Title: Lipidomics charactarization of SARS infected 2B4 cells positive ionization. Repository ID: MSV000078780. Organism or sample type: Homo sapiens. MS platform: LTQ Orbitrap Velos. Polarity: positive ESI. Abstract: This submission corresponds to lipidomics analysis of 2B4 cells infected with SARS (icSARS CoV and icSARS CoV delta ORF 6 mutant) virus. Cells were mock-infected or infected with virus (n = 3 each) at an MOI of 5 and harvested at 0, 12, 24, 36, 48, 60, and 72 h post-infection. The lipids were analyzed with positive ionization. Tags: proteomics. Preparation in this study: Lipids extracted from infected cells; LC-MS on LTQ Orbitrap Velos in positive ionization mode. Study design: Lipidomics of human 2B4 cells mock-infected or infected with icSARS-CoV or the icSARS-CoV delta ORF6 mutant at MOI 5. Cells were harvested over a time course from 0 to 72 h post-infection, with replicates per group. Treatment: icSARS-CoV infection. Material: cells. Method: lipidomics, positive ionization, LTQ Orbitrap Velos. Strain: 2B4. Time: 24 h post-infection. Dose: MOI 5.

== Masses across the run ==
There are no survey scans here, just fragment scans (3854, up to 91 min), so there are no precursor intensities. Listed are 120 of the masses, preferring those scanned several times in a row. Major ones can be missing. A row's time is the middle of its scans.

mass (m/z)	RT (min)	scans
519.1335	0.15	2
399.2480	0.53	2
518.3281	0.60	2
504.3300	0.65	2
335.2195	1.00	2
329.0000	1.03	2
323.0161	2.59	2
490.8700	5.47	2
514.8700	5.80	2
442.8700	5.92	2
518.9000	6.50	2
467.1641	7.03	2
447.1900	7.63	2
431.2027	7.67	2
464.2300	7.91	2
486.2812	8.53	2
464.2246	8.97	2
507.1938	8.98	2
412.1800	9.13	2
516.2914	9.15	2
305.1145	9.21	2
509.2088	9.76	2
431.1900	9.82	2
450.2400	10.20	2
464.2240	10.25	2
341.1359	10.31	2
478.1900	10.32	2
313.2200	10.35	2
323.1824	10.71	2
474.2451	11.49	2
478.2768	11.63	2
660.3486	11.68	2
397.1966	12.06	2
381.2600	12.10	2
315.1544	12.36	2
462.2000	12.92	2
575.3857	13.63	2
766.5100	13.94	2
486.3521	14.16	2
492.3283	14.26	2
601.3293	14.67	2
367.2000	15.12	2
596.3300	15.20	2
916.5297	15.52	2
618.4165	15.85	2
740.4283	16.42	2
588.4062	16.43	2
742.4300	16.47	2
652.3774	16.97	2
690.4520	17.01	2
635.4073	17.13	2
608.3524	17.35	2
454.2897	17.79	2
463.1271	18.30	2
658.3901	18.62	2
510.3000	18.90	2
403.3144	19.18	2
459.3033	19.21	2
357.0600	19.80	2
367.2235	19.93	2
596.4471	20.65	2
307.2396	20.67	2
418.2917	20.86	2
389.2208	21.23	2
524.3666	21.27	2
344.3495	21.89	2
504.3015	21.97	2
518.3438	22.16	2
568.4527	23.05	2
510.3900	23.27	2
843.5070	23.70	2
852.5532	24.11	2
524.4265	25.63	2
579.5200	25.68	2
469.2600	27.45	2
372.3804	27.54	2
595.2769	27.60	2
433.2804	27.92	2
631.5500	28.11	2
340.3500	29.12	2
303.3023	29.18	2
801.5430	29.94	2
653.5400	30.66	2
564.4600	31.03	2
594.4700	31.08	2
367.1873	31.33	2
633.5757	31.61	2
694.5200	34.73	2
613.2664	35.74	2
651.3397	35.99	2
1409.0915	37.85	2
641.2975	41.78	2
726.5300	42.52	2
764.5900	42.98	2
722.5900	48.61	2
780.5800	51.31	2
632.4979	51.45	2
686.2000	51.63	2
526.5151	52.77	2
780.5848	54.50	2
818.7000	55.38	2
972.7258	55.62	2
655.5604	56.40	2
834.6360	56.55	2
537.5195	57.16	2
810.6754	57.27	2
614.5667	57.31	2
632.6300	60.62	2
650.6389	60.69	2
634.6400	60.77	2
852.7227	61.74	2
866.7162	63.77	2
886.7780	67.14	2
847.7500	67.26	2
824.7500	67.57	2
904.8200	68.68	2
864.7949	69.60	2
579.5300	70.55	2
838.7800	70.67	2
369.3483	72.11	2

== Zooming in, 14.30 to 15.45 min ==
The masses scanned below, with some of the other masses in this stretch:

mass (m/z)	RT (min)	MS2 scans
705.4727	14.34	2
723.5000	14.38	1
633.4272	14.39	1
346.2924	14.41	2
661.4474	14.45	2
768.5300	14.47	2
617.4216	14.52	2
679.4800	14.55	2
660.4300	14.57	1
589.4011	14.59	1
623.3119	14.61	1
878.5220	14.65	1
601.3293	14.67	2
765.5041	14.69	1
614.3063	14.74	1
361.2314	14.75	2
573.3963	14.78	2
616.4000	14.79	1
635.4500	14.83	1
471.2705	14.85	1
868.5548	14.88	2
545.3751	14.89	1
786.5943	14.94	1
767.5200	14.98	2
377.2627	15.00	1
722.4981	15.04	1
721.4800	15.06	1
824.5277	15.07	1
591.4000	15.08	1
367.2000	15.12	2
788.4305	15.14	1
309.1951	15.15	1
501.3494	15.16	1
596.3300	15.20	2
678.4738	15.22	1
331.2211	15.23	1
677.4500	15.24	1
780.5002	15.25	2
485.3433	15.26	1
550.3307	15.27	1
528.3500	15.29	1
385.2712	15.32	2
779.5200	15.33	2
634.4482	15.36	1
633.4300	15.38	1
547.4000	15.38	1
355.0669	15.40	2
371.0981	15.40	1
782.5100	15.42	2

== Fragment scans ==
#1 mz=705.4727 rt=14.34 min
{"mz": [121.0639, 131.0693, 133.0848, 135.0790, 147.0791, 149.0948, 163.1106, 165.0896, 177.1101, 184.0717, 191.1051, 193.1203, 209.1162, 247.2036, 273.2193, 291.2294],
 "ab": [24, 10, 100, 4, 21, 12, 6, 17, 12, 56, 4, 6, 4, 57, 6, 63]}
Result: Formula candidates: C37H69O12+, score 0.64. If right, neutral C37H68O12, [M+H]+. Under C37H69O12+: fragments: 291.2294 C19H31O2+, 273.2193 C19H29O+, 247.2036 C17H27O+, 193.1203 C12H17O2+, 191.1051 C12H15O2+, 177.1101 C8H17O4+, 165.0896 C10H13O2+, 163.1106 C11H15O+, 149.0948 C10H13O+, 147.0791 C10H11O+, 133.0848 C6H13O3+, 131.0693 C6H11O3+, 121.0639 C8H9O+.

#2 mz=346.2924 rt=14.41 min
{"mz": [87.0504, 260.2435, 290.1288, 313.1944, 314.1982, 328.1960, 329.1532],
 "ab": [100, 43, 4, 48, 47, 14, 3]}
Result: Ion formula probably C19H40NO4+. This scan alone may not settle the call. Some main peaks are unassigned, so the spectrum may be mixed.

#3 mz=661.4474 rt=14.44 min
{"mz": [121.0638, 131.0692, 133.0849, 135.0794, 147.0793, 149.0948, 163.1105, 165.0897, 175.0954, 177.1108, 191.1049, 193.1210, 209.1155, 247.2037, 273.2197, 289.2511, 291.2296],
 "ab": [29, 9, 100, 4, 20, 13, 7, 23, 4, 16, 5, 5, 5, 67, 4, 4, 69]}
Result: Tentatively CCCCCCCCCc1ccc(OCCOCCOCCOCCOCCOCCOCCOCCOCCOCCO)cc1 or a related isomer (C35H64O11, [M+H]+).
Structure candidates for C35H64O11 [M+H]+, most likely first: 41% CCCCCCCCCc1ccc(OCCOCCOCCOCCOCCOCCOCCOCCOCCOCCO)cc1; 4% CCCCCCCCCc1ccccc1OCCOCCOCCOCCOCCOCCOCCOCCOCCOCCO; 55% something else
Annotated peaks: 121.0638 C8H9O+; 131.0692 C6H11O3+; 133.0849 C6H13O3+; 147.0793 C10H11O+; 149.0948 C10H13O+; 163.1105 C11H15O+; 165.0897 C10H13O2+; 177.1108 C8H17O4+; 191.1049 C12H15O2+; 193.1210 C12H17O2+; 209.1155 C12H17O3+; 247.2037 C17H27O+; 273.2197 C19H29O+; 291.2296 C19H31O2+

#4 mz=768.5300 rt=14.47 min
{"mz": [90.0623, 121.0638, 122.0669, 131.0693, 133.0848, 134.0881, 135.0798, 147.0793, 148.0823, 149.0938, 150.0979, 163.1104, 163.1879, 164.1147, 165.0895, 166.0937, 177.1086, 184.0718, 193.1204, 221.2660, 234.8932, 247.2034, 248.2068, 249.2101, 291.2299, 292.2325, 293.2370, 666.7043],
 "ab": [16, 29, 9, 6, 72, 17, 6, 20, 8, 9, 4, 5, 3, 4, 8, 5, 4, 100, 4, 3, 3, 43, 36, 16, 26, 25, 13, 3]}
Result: By mass alone: 135.0798 C9H11O+, 133.0848 C6H13O3+, 131.0693 C6H11O3+, 121.0638 C8H9O+. Commonly read as 133.0848 (polyethylene glycol unit), though other structures fit.

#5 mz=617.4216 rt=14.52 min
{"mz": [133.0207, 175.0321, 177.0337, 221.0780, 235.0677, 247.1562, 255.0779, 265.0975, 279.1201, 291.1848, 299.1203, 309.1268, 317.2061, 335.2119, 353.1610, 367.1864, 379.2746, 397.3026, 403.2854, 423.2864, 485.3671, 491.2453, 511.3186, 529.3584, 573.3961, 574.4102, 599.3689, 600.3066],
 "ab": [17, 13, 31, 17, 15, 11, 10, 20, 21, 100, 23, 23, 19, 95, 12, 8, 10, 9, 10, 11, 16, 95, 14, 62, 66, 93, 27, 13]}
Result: Composition C33H61O10+; not identified further. This scan alone may not settle the call. Some main peaks are unassigned, so the spectrum may be mixed.

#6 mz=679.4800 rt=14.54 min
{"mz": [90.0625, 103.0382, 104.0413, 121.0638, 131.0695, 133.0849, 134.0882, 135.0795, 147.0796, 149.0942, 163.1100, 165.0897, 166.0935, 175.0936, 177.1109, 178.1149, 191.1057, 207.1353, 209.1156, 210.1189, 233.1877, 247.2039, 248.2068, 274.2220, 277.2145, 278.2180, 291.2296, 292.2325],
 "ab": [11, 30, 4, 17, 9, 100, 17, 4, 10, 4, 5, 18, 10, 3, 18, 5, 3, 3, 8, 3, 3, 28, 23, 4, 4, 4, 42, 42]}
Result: By mass alone: 133.0849 C6H13O3+, 131.0695 C6H11O3+, 121.0638 C8H9O+, 103.0382 C4H7O3+. Commonly read as 133.0849 (polyethylene glycol unit), though other structures fit.

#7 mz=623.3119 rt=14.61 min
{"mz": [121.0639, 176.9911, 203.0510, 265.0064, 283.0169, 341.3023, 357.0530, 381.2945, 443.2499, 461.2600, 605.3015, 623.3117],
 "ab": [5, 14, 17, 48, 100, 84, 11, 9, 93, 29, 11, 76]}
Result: Probably LPI 18:0, C27H53O12P, as [M+Na]+.
Annotated peaks: 121.0639 C8H9O+; 176.9911 C3H7NaO5P+; 203.0510 C6H12NaO6+; 265.0064 C6H11NaO8P+; 283.0169 C6H13NaO9P+; 341.3023 C21H41O3+; 357.0530 C9H19NaO11P+; 381.2945 C21H42NaO4+; 443.2499 C21H41NaO6P+; 461.2600 C21H43NaO7P+; 605.3015 C27H51NaO11P+; 623.3117 C27H53NaO12P+ precursor

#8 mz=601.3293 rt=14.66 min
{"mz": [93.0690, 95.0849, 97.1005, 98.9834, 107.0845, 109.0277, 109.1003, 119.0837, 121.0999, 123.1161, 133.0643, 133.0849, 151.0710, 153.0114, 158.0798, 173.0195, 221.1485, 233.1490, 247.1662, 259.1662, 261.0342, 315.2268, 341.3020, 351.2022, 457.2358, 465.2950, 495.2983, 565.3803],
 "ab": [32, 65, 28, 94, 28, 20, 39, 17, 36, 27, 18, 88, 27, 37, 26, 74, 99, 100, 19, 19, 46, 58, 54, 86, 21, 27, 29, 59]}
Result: Elutes with scan 7, and together they fit one molecule, C27H53O12P, as [M+Na]+ there and [M+H]+ here. The ion is then C27H54O12P+.
Annotated peaks: 93.0690 C7H9+; 95.0849 C7H11+; 97.1005 C7H13+; 98.9834 H4O4P+; 107.0845 C8H11+; 109.0277 C6H5O2+; 109.1003 C8H13+; 119.0837 C9H11+; 121.0999 C9H13+; 123.1161 C9H15+; 133.0643 C9H9O+; 133.0849 C6H13O3+; 173.0195 C3H10O6P+; 259.1662 C17H23O2+; 261.0342 C6H14O9P+; 341.3020 C21H41O3+; 465.2950 C23H46O7P+

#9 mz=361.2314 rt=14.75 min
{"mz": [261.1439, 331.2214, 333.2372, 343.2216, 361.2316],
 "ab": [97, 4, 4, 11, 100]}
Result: Ion formula probably C20H34NaO4+. Another ion of the same compound would help confirm this.
Annotated peaks: 261.1439 C14H22NaO3+; 331.2214 C19H32NaO3+; 343.2216 C20H32NaO3+; 361.2316 C20H34NaO4+ precursor

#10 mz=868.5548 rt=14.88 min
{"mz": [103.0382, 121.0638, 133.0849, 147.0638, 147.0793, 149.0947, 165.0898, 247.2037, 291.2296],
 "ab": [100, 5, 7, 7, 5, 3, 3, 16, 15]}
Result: [M+NH4]+ of C43H78O16, probably CCCCCCCCCc1ccc(OCCOCCOCCOCCOCCOCCOCCOCCOCCOCCOCCOCCOCCOCC(=O)O)cc1.
Structure candidates for C43H78O16 [M+NH4]+, most likely first: 75% CCCCCCCCCc1ccc(OCCOCCOCCOCCOCCOCCOCCOCCOCCOCCOCCOCCOCCOCC(=O)O)cc1; 5% CCC(C)CCC(CC)c1ccc(OCCOCCOCCOCCOCCOCCOCCOCCOCCOCCOCCOCCOCCOCC(=O)O)cc1; 20% something else
Annotated peaks: 103.0382 C4H7O3+ from *CCOCC(=O)O; 121.0638 C8H9O+; 133.0849 C6H13O3+; 147.0638 C6H11O4+ from *CCOCCOCC(=O)O; 147.0793 C10H11O+; 247.2037 C17H27O+ from *CCOc1ccc(CCCCCCCCC)cc1; 291.2296 C19H31O2+ from *CCOCCOc1ccc(CCCCCCCCC)cc1

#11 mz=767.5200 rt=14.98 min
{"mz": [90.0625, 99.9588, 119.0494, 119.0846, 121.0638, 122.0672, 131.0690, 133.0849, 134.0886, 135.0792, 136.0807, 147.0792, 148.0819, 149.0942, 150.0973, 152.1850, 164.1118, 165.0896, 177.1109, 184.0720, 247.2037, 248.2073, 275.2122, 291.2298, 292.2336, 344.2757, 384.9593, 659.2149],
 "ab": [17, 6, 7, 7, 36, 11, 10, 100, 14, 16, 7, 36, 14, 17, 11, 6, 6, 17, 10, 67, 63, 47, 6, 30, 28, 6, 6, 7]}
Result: By mass alone: 135.0792 C9H11O+, 133.0849 C6H13O3+, 121.0638 C8H9O+, 119.0846 C9H11+. Commonly read as 133.0849 (polyethylene glycol unit), though other structures fit.

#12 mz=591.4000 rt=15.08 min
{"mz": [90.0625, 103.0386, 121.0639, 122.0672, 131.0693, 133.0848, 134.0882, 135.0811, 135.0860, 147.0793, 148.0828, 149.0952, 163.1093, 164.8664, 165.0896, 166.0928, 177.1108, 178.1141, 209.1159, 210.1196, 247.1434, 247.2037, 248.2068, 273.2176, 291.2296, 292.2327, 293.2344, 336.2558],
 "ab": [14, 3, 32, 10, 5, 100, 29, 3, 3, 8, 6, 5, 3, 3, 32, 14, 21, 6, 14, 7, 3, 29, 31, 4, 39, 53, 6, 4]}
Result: By mass alone: 149.0952 C10H13O+, 133.0848 C6H13O3+, 131.0693 C6H11O3+, 121.0639 C8H9O+. Commonly read as 133.0848 (polyethylene glycol unit), though other structures fit.

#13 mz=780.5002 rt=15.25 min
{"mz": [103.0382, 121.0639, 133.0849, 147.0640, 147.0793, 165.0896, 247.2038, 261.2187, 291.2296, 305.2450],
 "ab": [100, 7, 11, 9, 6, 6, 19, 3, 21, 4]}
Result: By mass alone: 133.0849 C6H13O3+, 121.0639 C8H9O+, 103.0382 C4H7O3+.

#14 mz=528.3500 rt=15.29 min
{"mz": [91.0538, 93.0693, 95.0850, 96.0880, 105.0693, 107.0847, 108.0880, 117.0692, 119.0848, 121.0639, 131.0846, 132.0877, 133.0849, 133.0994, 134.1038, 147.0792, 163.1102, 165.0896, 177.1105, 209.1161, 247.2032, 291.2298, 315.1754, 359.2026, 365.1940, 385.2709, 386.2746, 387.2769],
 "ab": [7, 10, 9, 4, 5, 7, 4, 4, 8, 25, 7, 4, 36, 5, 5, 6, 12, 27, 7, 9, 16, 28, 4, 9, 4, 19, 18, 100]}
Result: By mass alone: 133.0849 C6H13O3+, 131.0846 C10H11+, 121.0639 C8H9O+, 119.0848 C9H11+, 107.0847 C8H11+, 105.0693 C8H9+, 95.0850 C7H11+, 93.0693 C7H9+, 91.0538 C7H7+. Commonly read as 133.0849 (polyethylene glycol unit), though other structures fit.

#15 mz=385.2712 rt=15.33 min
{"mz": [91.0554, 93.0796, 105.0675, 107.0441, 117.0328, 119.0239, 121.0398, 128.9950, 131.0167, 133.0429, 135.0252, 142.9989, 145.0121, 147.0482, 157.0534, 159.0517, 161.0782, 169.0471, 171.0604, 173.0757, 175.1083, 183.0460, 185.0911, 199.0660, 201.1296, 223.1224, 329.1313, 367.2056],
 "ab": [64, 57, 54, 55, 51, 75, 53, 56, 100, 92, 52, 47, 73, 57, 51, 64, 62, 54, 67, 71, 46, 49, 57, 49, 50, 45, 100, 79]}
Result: Composition C25H37O3+; not identified further. This scan alone may not settle the call. Some main peaks are unassigned, so the spectrum may be mixed.

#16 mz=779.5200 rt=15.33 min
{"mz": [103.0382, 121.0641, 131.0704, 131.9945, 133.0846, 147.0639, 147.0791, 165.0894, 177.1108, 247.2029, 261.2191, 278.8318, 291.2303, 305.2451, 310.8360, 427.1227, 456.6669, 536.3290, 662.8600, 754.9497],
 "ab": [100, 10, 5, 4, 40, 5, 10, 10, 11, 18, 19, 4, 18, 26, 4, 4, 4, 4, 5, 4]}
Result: By mass alone: 121.0641 C8H9O+, 103.0382 C4H7O3+.

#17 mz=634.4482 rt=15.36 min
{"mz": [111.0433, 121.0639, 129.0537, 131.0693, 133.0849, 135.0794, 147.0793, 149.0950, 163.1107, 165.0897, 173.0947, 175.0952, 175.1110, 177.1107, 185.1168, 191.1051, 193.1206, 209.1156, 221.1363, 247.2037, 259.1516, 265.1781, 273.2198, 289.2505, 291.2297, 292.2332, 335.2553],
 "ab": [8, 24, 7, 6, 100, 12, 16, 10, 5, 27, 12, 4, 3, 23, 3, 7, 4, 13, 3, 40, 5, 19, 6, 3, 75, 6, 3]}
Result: Tentatively Nonoxynol-9, CCCCCCCCCc1ccc(OCCOCCOCCOCCOCCOCCOCCOCCOCCO)cc1 (C33H60O10, [M+NH4]+). Class: Phenol ethers.
Structure candidates for C33H60O10 [M+NH4]+, most likely first: 64% Nonoxynol-9, CCCCCCCCCc1ccc(OCCOCCOCCOCCOCCOCCOCCOCCOCCO)cc1; 6% CCC(C)CC(C)(CC)c1ccc(OCCOCCOCCOCCOCCOCCOCCOCCOCCO)cc1; 5% CCC(C)CCC(CC)c1ccc(OCCOCCOCCOCCOCCOCCOCCOCCOCCO)cc1; 4% CCCCCCC(C)(C)c1ccc(OCCOCCOCCOCCOCCOCCOCCOCCOCCO)cc1; 21% something else
Annotated peaks: 111.0433 C6H7O2+; 121.0639 C8H9O+; 129.0537 C6H9O3+; 131.0693 C6H11O3+; 133.0849 C6H13O3+; 135.0794 C9H11O+; 147.0793 C10H11O+; 149.0950 C10H13O+; 163.1107 C11H15O+; 165.0897 C10H13O2+; 173.0947 C12H13O+; 177.1107 C8H17O4+; 191.1051 C12H15O2+; 193.1206 C12H17O2+; 209.1156 C12H17O3+; 247.2037 C17H27O+; 259.1516 C13H23O5+; 265.1781 C16H25O3+; 273.2198 C19H29O+; 291.2297 C19H31O2+

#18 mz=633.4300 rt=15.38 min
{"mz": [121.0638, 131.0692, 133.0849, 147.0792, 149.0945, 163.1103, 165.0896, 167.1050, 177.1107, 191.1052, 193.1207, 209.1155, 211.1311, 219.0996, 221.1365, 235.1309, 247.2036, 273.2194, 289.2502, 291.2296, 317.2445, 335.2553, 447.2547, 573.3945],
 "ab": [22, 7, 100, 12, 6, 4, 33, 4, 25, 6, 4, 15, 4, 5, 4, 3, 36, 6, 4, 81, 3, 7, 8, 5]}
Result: Ion formula probably C32H61N2O10+.
Structure candidates for C32H57NO10 [M+NH4]+, most likely first: 18% CCCCCCCCCc1ccc(OCCOCCOCCOCCOCCOCCOCCOCCOC(N)=O)cc1 (in silico); 82% something else
Annotated peaks: 121.0638 C8H9O+; 131.0692 C6H11O3+; 133.0849 C6H13O3+; 147.0792 C10H11O+; 149.0945 C10H13O+; 163.1103 C11H15O+; 165.0896 C10H13O2+; 177.1107 C8H17O4+; 191.1052 C12H15O2+; 193.1207 C12H17O2+; 209.1155 C12H17O3+; 211.1311 C12H19O3+; 219.0996 C13H15O3+; 221.1365 C10H21O5+; 247.2036 C17H27O+; 273.2194 C19H29O+; 291.2296 C19H31O2+; 335.2553 C21H35O3+; 447.2547 C22H39O9+; 573.3945 C31H57O9+

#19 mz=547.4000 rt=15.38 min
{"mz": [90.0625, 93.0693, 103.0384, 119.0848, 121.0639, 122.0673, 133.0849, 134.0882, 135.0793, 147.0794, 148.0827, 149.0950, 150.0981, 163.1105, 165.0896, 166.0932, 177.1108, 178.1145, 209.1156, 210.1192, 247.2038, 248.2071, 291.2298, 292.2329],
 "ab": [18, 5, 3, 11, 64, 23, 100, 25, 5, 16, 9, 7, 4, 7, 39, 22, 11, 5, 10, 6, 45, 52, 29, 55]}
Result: Ion formula probably C29H56NO8+. What was isolated is the M+1 isotope of that ion.

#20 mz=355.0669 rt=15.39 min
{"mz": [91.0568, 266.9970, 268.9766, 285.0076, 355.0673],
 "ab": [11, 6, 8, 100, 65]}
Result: Likely siloxane background ion.

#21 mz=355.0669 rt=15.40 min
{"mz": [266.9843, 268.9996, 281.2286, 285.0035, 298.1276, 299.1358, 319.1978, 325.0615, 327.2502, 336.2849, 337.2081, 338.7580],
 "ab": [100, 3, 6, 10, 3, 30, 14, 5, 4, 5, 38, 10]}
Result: Likely siloxane background ion. This scan alone may not settle the call.

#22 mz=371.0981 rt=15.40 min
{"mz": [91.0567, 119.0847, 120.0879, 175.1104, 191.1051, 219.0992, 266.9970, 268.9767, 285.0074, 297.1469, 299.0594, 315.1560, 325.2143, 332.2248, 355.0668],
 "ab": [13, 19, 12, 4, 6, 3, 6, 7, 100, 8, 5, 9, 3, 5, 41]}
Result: Likely siloxane background ion. This scan alone may not settle the call.

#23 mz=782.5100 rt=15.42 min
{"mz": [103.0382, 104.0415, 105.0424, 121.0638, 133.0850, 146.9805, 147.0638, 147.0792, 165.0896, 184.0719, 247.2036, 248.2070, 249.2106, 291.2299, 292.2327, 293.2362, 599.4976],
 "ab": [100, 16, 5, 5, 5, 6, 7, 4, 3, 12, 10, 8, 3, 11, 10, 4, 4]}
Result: By mass alone: 133.0850 C6H13O3+, 121.0638 C8H9O+, 103.0382 C4H7O3+.

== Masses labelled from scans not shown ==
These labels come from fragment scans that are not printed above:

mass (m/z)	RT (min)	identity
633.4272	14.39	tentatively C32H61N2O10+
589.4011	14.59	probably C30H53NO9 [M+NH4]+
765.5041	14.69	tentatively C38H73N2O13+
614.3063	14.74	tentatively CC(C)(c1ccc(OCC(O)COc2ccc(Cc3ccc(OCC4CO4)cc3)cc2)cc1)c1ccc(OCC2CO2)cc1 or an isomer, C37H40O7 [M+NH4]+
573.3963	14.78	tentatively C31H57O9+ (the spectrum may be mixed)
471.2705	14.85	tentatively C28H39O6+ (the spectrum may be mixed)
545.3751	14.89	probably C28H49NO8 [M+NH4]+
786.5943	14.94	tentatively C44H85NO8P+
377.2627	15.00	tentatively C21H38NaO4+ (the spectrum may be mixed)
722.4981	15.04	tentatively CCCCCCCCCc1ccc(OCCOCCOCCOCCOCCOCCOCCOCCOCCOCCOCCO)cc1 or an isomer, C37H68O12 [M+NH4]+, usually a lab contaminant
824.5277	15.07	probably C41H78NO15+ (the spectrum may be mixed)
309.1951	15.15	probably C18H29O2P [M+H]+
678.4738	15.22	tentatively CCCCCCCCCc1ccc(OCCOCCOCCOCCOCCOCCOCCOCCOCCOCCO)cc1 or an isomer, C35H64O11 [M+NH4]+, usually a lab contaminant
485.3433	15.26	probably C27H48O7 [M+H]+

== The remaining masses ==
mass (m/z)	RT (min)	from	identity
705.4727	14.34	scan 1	no label
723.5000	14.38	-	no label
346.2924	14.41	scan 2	tentatively C19H40NO4+ (the spectrum may be mixed)
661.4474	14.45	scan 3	tentatively CCCCCCCCCc1ccc(OCCOCCOCCOCCOCCOCCOCCOCCOCCOCCO)cc1 or an isomer, C35H64O11 [M+H]+, usually a lab contaminant
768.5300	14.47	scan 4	no label
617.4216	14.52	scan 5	probably C33H61O10+ (the spectrum may be mixed)
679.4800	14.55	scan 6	no label
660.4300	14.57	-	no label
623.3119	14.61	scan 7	likely LPI 18:0, C27H53O12P [M+Na]+
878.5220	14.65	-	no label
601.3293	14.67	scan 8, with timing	probably [M+H]+ of the molecule that gives 623.3119 (likely LPI 18:0)
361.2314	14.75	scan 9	tentatively C20H34NaO4+
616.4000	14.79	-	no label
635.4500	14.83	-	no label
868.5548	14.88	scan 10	likely CCCCCCCCCc1ccc(OCCOCCOCCOCCOCCOCCOCCOCCOCCOCCOCCOCCOCCOCC(=O)O)cc1, C43H78O16 [M+NH4]+, usually a lab contaminant
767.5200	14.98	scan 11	no label
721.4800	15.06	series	probably an ethoxylated polymer, one of a series with steps of C2H4O
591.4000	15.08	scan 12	no label
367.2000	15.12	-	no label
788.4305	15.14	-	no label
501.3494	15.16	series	probably an ethoxylated polymer, one of a series with steps of C2H4O
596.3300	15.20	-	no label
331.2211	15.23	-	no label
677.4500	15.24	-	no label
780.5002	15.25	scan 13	no label
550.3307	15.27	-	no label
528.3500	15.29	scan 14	no label
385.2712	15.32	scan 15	probably C25H37O3+ (the spectrum may be mixed)
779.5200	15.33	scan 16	no label
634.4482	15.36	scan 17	tentatively Nonoxynol-9, C33H60O10 [M+NH4]+, usually a lab contaminant
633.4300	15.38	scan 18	tentatively C32H61N2O10+
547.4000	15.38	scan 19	perhaps an isotope peak of C29H56NO8+
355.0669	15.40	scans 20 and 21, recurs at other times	probably a siloxane background ion (perhaps background, or a peak's tail)
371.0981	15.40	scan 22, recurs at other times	probably a siloxane background ion (perhaps background, or a peak's tail)
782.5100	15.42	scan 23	no label

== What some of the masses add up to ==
- At 14.61 min, 2 masses probably come from one molecule, likely LPI 18:0 (C27H53O12P): 623.3119 [M+Na]+ and 601.3293 [M+H]+.